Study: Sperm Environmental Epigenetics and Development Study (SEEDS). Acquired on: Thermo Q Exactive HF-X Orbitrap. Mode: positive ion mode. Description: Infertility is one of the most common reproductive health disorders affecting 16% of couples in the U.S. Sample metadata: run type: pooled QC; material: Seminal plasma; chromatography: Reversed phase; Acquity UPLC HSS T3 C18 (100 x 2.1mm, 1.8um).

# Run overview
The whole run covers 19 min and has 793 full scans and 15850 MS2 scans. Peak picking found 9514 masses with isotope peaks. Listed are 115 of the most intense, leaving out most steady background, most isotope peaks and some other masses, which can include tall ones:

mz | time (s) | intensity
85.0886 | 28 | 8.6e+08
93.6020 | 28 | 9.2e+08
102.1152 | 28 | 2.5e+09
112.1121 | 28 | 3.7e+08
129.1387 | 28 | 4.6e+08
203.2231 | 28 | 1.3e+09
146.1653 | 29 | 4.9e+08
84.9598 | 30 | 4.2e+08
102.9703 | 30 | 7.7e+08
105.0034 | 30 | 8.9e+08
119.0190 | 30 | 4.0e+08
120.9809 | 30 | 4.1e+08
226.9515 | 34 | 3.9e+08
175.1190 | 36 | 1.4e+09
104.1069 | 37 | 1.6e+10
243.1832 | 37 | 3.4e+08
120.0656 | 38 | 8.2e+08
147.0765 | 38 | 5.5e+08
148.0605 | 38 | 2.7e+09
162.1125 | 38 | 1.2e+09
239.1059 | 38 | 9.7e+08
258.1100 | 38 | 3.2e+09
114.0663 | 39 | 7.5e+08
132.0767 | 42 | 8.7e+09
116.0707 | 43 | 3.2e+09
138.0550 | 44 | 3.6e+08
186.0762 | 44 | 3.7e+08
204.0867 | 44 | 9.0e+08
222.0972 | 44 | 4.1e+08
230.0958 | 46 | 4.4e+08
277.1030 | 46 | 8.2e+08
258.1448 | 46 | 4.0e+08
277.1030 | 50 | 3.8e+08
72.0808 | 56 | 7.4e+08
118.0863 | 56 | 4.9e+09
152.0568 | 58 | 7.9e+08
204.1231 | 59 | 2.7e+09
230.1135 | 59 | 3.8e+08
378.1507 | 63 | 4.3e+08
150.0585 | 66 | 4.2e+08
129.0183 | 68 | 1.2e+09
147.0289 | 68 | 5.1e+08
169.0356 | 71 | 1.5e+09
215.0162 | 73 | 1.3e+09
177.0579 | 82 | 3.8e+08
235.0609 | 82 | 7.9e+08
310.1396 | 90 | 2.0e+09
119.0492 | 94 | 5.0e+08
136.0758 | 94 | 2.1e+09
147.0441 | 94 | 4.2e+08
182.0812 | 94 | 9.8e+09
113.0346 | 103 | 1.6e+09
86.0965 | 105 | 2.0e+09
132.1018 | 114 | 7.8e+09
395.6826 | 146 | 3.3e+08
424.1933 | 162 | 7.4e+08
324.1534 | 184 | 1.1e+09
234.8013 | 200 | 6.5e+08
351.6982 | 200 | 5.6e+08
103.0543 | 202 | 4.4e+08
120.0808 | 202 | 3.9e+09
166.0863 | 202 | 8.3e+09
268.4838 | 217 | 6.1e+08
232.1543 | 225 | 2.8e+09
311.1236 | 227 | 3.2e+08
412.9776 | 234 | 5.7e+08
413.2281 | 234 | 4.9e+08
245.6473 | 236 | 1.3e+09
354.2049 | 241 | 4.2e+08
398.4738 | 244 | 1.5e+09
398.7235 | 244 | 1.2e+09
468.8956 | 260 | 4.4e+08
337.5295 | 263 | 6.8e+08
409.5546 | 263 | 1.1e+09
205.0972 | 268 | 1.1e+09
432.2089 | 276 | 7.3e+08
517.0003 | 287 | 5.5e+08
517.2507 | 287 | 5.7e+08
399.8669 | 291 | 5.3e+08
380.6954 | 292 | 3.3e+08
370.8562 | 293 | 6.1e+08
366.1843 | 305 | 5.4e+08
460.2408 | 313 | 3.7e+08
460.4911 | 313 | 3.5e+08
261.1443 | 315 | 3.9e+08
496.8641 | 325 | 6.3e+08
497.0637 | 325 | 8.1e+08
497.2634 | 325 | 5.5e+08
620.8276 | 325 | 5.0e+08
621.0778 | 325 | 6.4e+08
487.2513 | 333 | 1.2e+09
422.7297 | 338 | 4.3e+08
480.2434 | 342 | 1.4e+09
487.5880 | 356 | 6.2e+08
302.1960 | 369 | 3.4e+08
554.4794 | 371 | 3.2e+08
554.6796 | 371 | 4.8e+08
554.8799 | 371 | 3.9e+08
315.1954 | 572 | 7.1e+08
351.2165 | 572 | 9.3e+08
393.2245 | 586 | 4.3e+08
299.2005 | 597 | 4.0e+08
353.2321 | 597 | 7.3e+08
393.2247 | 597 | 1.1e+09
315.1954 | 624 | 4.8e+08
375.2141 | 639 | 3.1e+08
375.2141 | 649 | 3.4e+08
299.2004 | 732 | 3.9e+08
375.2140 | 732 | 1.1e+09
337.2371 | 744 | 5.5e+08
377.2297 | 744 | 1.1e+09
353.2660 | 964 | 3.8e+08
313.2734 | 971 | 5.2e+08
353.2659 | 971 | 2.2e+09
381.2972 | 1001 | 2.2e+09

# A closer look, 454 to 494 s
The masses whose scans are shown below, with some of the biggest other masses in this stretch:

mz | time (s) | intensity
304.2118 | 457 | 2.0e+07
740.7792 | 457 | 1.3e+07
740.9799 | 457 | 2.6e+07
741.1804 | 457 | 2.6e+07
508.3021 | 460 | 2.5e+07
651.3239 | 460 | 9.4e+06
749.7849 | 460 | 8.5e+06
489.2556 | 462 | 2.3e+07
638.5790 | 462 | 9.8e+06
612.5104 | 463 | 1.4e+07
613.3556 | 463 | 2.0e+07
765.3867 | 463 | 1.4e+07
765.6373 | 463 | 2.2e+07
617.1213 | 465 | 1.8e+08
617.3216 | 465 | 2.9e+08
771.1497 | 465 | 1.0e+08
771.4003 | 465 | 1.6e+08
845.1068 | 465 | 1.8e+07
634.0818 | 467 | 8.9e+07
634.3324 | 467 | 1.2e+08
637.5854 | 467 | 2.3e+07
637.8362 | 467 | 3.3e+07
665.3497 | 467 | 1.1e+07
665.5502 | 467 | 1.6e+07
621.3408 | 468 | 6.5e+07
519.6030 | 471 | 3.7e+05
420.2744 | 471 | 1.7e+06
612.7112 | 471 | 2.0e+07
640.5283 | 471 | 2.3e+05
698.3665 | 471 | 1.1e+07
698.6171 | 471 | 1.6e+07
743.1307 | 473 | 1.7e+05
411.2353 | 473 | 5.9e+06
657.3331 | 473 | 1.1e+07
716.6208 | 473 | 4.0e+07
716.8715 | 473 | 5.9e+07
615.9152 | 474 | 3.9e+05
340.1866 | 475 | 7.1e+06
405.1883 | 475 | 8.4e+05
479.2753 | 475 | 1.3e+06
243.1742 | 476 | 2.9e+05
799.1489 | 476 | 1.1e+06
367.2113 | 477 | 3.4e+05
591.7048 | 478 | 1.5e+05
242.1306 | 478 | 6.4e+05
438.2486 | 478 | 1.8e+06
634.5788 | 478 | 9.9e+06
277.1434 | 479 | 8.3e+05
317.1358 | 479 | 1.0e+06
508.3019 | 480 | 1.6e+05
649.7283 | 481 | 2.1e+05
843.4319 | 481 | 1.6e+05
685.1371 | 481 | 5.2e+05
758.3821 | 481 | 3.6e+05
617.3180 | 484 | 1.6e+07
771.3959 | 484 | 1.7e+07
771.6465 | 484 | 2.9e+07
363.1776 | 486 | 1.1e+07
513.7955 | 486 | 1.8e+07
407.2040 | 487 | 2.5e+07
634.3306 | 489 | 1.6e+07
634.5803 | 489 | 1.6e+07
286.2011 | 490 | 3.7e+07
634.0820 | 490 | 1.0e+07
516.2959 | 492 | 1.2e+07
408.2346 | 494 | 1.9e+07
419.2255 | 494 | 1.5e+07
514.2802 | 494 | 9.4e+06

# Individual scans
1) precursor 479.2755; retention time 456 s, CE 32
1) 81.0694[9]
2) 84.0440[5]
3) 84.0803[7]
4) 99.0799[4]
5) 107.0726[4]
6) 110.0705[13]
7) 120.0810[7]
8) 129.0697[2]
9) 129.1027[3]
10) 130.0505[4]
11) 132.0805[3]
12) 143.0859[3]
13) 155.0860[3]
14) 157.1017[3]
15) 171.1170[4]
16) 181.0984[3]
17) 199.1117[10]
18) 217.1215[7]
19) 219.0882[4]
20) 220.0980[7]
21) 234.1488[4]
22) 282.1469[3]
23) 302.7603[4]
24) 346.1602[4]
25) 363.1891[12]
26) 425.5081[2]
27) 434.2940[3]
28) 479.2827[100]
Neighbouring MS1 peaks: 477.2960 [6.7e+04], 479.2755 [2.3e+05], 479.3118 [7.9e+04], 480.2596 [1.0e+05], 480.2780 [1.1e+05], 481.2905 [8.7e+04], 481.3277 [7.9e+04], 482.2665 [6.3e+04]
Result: By mass alone: 171.1170 C13H15+, 157.1017 C12H13+, 155.0860 C12H11+, 143.0859 C11H11+, 132.0805 C9H10N+, 130.0505 C5H8NO3+, 129.1027 C6H13N2O+, 129.0697 C10H9+, 120.0810 C8H10N+, 84.0803 C5H10N+, 84.0440 C4H6NO+, 81.0694 C6H9+.

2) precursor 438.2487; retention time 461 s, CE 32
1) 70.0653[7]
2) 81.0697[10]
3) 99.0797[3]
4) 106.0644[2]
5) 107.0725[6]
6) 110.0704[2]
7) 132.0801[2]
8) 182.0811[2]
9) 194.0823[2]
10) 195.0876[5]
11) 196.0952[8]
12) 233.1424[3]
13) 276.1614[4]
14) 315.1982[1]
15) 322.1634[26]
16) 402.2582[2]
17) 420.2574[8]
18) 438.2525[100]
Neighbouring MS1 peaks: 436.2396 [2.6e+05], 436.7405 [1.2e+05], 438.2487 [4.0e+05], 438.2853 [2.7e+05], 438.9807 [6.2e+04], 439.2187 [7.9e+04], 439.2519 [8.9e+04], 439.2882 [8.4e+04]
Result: By mass alone: 81.0697 C6H9+, 70.0653 C4H8N+.

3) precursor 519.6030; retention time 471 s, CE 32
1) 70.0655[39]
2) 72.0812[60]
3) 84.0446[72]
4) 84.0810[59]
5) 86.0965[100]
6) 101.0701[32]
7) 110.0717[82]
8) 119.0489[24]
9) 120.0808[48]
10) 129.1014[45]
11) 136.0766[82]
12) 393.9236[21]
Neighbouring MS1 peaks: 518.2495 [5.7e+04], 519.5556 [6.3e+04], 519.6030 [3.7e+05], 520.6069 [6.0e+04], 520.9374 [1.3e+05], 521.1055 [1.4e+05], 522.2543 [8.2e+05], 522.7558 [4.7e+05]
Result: By mass alone: 120.0808 C8H10N+, 110.0717 C5H8N3+, 86.0965 C5H12N+, 84.0810 C5H10N+, 84.0446 C4H6NO+, 72.0812 C4H10N+, 70.0655 C4H8N+.

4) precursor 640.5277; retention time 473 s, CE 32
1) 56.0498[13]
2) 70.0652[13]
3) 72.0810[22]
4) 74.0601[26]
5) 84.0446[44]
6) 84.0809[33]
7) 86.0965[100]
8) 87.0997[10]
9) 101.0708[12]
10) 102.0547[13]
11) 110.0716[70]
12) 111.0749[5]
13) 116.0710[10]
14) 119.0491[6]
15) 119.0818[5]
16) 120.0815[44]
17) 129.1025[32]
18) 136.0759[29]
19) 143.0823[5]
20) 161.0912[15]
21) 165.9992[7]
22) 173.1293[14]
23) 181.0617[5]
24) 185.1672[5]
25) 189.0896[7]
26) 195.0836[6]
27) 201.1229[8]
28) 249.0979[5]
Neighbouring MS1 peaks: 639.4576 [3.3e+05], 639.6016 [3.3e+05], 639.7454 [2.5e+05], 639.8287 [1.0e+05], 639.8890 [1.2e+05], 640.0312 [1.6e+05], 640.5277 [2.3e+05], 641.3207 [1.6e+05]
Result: By mass alone: 136.0759 C8H10NO+, 129.1025 C6H13N2O+, 119.0818 C4H11N2O2+, 116.0710 C5H10NO2+, 110.0716 C5H8N3+, 102.0547 C4H8NO2+, 101.0708 C4H9N2O+, 86.0965 C5H12N+, 84.0809 C5H10N+, 84.0446 C4H6NO+, 74.0601 C3H8NO+, 72.0810 C4H10N+, 70.0652 C4H8N+, 56.0498 C3H6N+. The spectrum may be mixed.

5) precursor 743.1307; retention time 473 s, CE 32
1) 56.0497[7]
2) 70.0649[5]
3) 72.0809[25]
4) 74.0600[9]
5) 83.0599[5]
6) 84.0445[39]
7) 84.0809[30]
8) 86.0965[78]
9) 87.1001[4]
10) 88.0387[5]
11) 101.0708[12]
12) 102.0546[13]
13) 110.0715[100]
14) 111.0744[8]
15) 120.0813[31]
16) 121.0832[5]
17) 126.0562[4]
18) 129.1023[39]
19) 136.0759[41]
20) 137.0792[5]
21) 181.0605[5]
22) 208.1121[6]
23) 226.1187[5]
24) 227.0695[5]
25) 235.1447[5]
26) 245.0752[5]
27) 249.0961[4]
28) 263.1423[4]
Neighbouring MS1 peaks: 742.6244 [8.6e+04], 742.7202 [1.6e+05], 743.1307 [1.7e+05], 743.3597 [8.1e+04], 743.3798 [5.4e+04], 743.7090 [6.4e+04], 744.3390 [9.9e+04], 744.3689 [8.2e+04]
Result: By mass alone: 136.0759 C8H10NO+, 129.1023 C6H13N2O+, 120.0813 C8H10N+, 110.0715 C5H8N3+, 102.0546 C4H8NO2+, 101.0708 C4H9N2O+, 86.0965 C5H12N+, 84.0809 C5H10N+, 84.0445 C4H6NO+, 74.0600 C3H8NO+, 72.0809 C4H10N+, 70.0649 C4H8N+, 56.0497 C3H6N+. The spectrum may be mixed.

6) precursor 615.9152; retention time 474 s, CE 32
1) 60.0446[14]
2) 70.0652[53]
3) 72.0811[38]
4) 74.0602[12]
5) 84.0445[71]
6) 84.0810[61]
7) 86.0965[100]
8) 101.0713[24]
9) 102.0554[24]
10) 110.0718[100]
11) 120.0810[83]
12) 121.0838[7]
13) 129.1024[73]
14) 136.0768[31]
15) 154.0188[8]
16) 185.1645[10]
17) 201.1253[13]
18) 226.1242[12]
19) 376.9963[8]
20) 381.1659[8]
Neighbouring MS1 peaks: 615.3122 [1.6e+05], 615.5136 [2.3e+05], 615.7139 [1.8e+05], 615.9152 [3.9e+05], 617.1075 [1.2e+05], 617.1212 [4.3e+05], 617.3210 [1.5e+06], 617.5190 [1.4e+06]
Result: By mass alone: 129.1024 C6H13N2O+, 120.0810 C8H10N+, 110.0718 C5H8N3+, 102.0554 C4H8NO2+, 101.0713 C4H9N2O+, 86.0965 C5H12N+, 84.0810 C5H10N+, 84.0445 C4H6NO+, 74.0602 C3H8NO+, 72.0811 C4H10N+, 70.0652 C4H8N+, 60.0446 C2H6NO+. The spectrum may be mixed.

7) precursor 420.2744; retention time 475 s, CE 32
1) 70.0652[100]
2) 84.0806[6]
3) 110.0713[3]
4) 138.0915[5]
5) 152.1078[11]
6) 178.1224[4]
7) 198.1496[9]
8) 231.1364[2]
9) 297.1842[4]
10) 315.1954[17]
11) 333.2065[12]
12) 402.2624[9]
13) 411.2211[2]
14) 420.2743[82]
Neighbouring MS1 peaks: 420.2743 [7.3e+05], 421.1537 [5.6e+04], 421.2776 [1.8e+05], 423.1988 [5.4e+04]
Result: Ion formula probably C24H38NO5+.
Assigned peaks:
  m/z 420.2743 C24H38NO5+ precursor
  m/z 333.2065 C20H29O4+ loss of C4H9NO
  m/z 315.1954 C20H27O3+ loss of C4H11NO2
  m/z 198.1496 C11H20NO2+
  m/z 178.1224 C11H16NO+
  m/z 152.1078 C9H14NO+
  m/z 138.0915 C8H12NO+
  m/z 84.0806 C5H10N+
  m/z 70.0652 C4H8N+

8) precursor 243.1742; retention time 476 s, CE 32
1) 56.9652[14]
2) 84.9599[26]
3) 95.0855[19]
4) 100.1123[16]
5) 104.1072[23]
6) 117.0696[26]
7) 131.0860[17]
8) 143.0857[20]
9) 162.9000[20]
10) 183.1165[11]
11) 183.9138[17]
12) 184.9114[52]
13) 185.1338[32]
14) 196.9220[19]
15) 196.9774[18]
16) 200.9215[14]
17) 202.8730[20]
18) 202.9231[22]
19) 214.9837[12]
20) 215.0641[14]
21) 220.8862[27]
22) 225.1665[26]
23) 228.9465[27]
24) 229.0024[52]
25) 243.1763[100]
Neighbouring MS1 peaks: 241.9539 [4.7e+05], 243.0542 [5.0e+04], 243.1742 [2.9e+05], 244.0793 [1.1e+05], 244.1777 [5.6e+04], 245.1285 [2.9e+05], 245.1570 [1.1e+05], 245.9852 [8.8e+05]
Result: By mass alone: 143.0857 C11H11+, 131.0860 C10H11+, 117.0696 C9H9+, 95.0855 C7H11+.

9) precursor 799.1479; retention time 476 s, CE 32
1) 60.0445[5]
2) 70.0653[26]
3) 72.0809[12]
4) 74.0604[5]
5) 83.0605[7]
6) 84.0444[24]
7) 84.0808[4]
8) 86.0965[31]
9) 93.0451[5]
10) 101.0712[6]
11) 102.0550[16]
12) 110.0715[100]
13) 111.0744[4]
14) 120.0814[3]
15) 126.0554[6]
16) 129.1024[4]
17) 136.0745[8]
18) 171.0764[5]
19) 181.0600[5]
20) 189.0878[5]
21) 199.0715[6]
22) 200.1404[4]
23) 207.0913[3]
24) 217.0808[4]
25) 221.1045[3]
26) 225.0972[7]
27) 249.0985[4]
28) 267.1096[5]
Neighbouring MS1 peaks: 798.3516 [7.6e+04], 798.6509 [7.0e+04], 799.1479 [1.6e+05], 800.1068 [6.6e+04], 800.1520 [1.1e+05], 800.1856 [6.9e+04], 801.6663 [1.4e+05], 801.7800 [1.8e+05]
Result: By mass alone: 171.0764 C7H11N2O3+, 126.0554 C6H8NO2+, 110.0715 C5H8N3+, 102.0550 C4H8NO2+, 101.0712 C4H9N2O+, 93.0451 C5H5N2+, 86.0965 C5H12N+, 84.0444 C4H6NO+, 83.0605 C4H7N2+, 72.0809 C4H10N+, 70.0653 C4H8N+.

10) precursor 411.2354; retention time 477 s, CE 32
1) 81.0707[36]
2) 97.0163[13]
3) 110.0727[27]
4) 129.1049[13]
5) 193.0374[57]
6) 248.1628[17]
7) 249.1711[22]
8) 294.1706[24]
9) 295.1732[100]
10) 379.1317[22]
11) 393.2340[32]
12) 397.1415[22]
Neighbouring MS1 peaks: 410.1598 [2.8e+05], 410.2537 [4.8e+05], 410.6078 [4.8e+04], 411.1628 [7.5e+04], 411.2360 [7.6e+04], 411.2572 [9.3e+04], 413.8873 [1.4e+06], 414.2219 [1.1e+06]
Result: Ion formula probably C20H36NaO7+. A better scan would help confirm this. The spectrum may be mixed.

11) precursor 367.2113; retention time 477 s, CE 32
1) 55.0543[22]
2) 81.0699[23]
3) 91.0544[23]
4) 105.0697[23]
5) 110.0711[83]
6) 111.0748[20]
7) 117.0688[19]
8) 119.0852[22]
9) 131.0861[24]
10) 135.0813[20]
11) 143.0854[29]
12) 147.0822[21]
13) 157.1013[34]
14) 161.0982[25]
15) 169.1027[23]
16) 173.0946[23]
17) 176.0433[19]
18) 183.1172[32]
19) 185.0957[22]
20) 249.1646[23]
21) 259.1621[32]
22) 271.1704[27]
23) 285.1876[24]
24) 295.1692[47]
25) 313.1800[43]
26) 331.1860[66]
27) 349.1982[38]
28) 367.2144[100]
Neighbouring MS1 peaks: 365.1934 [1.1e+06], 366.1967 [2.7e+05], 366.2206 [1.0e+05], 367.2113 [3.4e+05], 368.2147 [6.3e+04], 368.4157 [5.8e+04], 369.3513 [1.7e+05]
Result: Losses from the precursor: 3 H2O to 313.1800. By mass alone: 157.1013 C12H13+, 143.0854 C11H11+, 131.0861 C10H11+, 119.0852 C9H11+, 110.0711 C5H8N3+, 105.0697 C8H9+, 91.0544 C7H7+, 81.0699 C6H9+, 55.0543 C4H7+.

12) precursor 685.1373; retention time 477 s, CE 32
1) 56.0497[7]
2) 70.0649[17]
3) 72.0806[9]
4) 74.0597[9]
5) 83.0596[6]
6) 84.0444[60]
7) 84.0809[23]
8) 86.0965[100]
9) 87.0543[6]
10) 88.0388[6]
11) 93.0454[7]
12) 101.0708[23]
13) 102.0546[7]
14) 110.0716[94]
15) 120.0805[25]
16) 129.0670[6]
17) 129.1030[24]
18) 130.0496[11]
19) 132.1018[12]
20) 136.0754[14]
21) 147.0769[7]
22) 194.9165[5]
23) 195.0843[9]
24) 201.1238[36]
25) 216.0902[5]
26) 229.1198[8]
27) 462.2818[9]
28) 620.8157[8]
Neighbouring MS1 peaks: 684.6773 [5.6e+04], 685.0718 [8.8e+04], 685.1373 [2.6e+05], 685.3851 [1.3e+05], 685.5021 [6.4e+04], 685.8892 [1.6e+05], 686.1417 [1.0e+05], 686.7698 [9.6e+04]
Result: By mass alone: 147.0769 C5H11N2O3+, 136.0754 C8H10NO+, 132.1018 C6H14NO2+, 130.0496 C5H8NO3+, 120.0805 C8H10N+, 110.0716 C5H8N3+, 102.0546 C4H8NO2+, 101.0708 C4H9N2O+, 93.0454 C5H5N2+, 86.0965 C5H12N+, 84.0809 C5H10N+, 84.0444 C4H6NO+, 74.0597 C3H8NO+, 72.0806 C4H10N+, 70.0649 C4H8N+, 56.0497 C3H6N+. The spectrum may be mixed.

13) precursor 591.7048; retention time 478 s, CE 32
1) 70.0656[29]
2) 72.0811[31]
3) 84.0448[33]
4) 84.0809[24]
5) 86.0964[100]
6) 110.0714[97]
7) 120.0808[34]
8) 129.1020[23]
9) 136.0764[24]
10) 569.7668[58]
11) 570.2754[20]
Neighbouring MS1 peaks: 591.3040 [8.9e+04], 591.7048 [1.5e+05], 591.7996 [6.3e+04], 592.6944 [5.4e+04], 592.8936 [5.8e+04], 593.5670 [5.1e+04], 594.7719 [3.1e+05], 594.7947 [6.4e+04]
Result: By mass alone: 129.1020 C6H13N2O+, 120.0808 C8H10N+, 110.0714 C5H8N3+, 86.0964 C5H12N+, 84.0809 C5H10N+, 84.0448 C4H6NO+, 72.0811 C4H10N+, 70.0656 C4H8N+.

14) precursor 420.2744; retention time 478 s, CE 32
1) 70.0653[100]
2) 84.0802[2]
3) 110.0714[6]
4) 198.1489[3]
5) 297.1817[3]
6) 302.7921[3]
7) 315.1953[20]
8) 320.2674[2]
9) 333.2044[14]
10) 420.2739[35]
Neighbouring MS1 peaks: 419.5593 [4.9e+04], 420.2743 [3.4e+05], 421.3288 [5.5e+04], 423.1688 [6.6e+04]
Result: Ion formula probably C24H38NO5+.
Assigned peaks:
  m/z 420.2739 C24H38NO5+ precursor
  m/z 315.1953 C20H27O3+ loss of C4H11NO2
  m/z 70.0653 C4H8N+

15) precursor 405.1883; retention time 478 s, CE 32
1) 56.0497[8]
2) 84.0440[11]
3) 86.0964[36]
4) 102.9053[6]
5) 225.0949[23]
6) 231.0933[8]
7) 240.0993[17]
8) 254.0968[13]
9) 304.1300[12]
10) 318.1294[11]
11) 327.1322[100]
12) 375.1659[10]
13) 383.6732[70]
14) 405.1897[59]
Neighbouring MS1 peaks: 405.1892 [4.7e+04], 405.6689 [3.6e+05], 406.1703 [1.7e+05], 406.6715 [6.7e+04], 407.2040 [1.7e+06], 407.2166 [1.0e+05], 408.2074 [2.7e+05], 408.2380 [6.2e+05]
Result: By mass alone: 86.0964 C5H12N+, 84.0440 C4H6NO+, 56.0497 C3H6N+. The spectrum may be mixed.

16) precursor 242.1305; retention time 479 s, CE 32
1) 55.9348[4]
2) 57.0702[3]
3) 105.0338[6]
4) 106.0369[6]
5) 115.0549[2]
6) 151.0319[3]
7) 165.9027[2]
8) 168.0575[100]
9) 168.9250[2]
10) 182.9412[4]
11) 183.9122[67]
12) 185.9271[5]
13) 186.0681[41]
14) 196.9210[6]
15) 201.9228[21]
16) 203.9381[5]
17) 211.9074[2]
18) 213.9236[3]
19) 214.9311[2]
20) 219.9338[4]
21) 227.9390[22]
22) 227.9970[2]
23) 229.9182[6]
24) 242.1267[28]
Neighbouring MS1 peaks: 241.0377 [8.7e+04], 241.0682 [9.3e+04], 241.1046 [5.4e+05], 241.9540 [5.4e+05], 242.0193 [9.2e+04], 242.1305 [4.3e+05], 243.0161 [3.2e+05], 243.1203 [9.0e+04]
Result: [M+H]+ of C13H20ClNO, probably threo-Dihydrobupropion, CC(NC(C)(C)C)C(O)c1cccc(Cl)c1. Likely class: Benzene and substituted derivatives. The spectrum may be mixed.
Candidates for C13H20ClNO [M+H]+, with the chance of each:
  threo-Dihydrobupropion, CC(NC(C)(C)C)C(O)c1cccc(Cl)c1: 81%
  CC(NC(C)(C)C)C(O)c1ccccc1Cl (in silico): 3%
  other: 16%
Assigned peaks:
  m/z 186.0681 C9H13ClNO+ loss of C4H8
  m/z 168.0575 C9H11ClN+ loss of C4H10O
  m/z 105.0338 C7H5O+

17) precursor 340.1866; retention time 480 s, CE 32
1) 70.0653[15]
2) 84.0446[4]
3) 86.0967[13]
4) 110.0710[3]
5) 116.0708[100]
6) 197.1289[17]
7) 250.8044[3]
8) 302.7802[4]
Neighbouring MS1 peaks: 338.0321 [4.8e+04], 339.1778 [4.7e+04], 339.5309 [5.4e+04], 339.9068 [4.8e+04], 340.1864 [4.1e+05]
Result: Tentatively CCC(C)C(NC(=O)C1CCC(=O)N1)C(=O)N1CCCC1C(=O)O or a related isomer (C16H25N3O5, [M+H]+).
Assigned peaks:
  m/z 197.1289 C10H17N2O2+ loss of C6H9NO3
  m/z 116.0708 C5H10NO2+
  m/z 86.0967 C5H12N+
  m/z 84.0446 C4H6NO+
  m/z 70.0653 C4H8N+

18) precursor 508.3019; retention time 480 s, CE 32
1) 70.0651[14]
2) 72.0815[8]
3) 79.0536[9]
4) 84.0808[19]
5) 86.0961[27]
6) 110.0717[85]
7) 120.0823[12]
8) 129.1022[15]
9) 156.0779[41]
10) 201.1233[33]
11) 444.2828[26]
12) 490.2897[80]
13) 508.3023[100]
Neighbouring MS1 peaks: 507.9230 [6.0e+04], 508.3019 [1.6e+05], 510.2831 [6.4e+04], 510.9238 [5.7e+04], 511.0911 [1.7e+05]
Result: Ion formula probably C26H42N3O7+.
Assigned peaks:
  m/z 508.3023 C26H42N3O7+ precursor
  m/z 444.2828 C22H40N2O7+•
  m/z 201.1233 C9H17N2O3+
  m/z 129.1022 C6H13N2O+
  m/z 110.0717 C5H8N3+
  m/z 86.0961 C5H12N+
  m/z 84.0808 C5H10N+
  m/z 79.0536 C6H7+
  m/z 72.0815 C4H10N+
  m/z 70.0651 C4H8N+

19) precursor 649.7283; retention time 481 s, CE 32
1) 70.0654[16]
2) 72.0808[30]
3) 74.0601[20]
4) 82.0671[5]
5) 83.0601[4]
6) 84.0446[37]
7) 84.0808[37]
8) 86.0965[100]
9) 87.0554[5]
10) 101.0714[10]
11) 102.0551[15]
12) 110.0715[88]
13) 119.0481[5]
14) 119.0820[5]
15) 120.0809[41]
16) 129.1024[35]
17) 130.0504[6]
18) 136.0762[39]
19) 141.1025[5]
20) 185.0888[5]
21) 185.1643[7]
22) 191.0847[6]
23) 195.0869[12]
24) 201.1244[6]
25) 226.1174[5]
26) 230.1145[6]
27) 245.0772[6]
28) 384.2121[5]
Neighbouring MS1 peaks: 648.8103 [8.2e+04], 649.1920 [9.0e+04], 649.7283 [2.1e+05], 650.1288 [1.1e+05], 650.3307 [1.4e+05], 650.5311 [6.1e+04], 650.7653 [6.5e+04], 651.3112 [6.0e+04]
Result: By mass alone: 136.0762 C8H10NO+, 130.0504 C5H8NO3+, 129.1024 C6H13N2O+, 120.0809 C8H10N+, 119.0820 C4H11N2O2+, 110.0715 C5H8N3+, 102.0551 C4H8NO2+, 101.0714 C4H9N2O+, 86.0965 C5H12N+, 84.0808 C5H10N+, 84.0446 C4H6NO+, 74.0601 C3H8NO+, 72.0808 C4H10N+, 70.0654 C4H8N+. The spectrum may be mixed.

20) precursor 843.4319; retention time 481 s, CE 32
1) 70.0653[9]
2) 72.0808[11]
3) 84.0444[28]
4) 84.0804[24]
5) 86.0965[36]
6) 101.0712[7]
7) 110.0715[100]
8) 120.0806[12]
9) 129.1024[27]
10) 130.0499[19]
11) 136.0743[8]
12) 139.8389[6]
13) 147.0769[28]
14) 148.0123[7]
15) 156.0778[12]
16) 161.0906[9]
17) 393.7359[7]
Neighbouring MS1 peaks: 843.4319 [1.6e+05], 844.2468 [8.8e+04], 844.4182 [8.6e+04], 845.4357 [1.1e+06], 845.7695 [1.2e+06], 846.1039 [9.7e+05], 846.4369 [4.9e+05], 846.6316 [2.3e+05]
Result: By mass alone: 147.0769 C5H11N2O3+, 130.0499 C5H8NO3+, 129.1024 C6H13N2O+, 120.0806 C8H10N+, 110.0715 C5H8N3+, 101.0712 C4H9N2O+, 86.0965 C5H12N+, 84.0804 C5H10N+, 84.0444 C4H6NO+, 72.0808 C4H10N+, 70.0653 C4H8N+.

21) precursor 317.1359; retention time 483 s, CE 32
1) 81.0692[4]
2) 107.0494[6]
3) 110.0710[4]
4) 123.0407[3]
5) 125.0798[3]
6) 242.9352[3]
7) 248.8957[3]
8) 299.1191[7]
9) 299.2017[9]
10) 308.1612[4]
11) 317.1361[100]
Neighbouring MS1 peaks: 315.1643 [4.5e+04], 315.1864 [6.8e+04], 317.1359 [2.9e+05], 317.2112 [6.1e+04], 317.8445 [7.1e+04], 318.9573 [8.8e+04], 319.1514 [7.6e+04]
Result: Composition C16H22NaO5+; not identified further. A better scan would help confirm this.

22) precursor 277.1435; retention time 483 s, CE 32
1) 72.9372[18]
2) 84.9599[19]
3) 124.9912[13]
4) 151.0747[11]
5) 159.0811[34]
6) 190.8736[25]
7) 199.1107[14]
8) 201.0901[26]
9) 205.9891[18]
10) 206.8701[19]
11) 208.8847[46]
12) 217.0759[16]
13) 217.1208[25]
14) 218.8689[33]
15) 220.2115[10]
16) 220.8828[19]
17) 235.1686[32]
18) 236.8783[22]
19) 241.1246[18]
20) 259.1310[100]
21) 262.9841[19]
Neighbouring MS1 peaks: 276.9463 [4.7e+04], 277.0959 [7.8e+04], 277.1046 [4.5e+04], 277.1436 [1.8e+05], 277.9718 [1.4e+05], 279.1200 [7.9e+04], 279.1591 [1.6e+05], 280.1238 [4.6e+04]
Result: Composition C16H21O4+; not identified further. Another ion of the same compound would help confirm this. Much of the strong signal is not assigned to this ion.

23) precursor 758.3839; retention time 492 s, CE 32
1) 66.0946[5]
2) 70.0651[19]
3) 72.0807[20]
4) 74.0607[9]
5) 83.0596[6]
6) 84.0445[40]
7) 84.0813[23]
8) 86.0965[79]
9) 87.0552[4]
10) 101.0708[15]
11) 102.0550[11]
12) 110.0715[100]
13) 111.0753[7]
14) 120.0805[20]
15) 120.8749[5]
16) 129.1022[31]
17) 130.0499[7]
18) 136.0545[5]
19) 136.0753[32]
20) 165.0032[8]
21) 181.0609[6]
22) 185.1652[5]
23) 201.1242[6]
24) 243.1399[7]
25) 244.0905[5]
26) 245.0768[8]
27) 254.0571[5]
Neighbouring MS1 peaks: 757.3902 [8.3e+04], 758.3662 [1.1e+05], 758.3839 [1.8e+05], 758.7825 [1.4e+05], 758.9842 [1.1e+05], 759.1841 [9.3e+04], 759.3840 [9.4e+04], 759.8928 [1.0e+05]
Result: By mass alone: 130.0499 C5H8NO3+, 129.1022 C6H13N2O+, 120.0805 C8H10N+, 110.0715 C5H8N3+, 102.0550 C4H8NO2+, 101.0708 C4H9N2O+, 86.0965 C5H12N+, 84.0813 C5H10N+, 84.0445 C4H6NO+, 72.0807 C4H10N+, 70.0651 C4H8N+. The spectrum may be mixed.

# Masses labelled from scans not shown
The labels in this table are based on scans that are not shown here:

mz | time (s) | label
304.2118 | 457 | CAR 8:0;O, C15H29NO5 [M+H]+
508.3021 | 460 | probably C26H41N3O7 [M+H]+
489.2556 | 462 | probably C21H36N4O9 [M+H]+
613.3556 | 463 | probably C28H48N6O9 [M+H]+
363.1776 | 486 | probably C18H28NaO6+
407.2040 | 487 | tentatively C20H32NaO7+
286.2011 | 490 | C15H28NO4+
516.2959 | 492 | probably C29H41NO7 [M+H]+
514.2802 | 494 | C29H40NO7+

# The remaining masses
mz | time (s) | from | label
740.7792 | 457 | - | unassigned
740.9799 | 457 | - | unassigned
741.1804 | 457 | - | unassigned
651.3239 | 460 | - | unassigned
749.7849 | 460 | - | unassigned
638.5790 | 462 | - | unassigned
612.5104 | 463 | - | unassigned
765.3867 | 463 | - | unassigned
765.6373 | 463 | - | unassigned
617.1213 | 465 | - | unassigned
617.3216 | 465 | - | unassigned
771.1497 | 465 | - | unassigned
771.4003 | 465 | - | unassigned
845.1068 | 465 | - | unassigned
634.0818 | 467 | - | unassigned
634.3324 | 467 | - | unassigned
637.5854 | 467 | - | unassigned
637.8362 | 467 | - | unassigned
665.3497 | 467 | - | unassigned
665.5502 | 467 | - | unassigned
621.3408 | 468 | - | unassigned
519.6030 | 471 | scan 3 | unassigned
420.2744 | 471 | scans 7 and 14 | tentatively C24H38NO5+
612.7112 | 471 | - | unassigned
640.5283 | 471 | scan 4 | unassigned
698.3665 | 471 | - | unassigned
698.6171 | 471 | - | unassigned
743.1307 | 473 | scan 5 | unassigned
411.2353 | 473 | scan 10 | tentatively C20H36NaO7+ (the spectrum may be mixed)
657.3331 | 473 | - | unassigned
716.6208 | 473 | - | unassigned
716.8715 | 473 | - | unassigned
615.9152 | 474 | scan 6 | unassigned
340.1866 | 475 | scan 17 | tentatively CCC(C)C(NC(=O)C1CCC(=O)N1)C(=O)N1CCCC1C(=O)O or an isomer, C16H25N3O5 [M+H]+
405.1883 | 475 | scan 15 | unassigned
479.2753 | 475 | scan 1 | unassigned
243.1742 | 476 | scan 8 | unassigned
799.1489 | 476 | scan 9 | unassigned
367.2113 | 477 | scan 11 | unassigned
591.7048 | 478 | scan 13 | unassigned
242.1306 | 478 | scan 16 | likely threo-Dihydrobupropion, C13H20ClNO [M+H]+ (the spectrum may be mixed)
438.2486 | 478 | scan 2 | unassigned
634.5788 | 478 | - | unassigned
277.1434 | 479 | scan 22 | probably C16H21O4+ (the spectrum may be mixed)
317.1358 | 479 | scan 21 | probably C16H22NaO5+
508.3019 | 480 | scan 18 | tentatively C26H42N3O7+
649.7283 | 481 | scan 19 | unassigned
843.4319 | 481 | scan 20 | unassigned
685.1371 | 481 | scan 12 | unassigned
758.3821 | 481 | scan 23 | unassigned
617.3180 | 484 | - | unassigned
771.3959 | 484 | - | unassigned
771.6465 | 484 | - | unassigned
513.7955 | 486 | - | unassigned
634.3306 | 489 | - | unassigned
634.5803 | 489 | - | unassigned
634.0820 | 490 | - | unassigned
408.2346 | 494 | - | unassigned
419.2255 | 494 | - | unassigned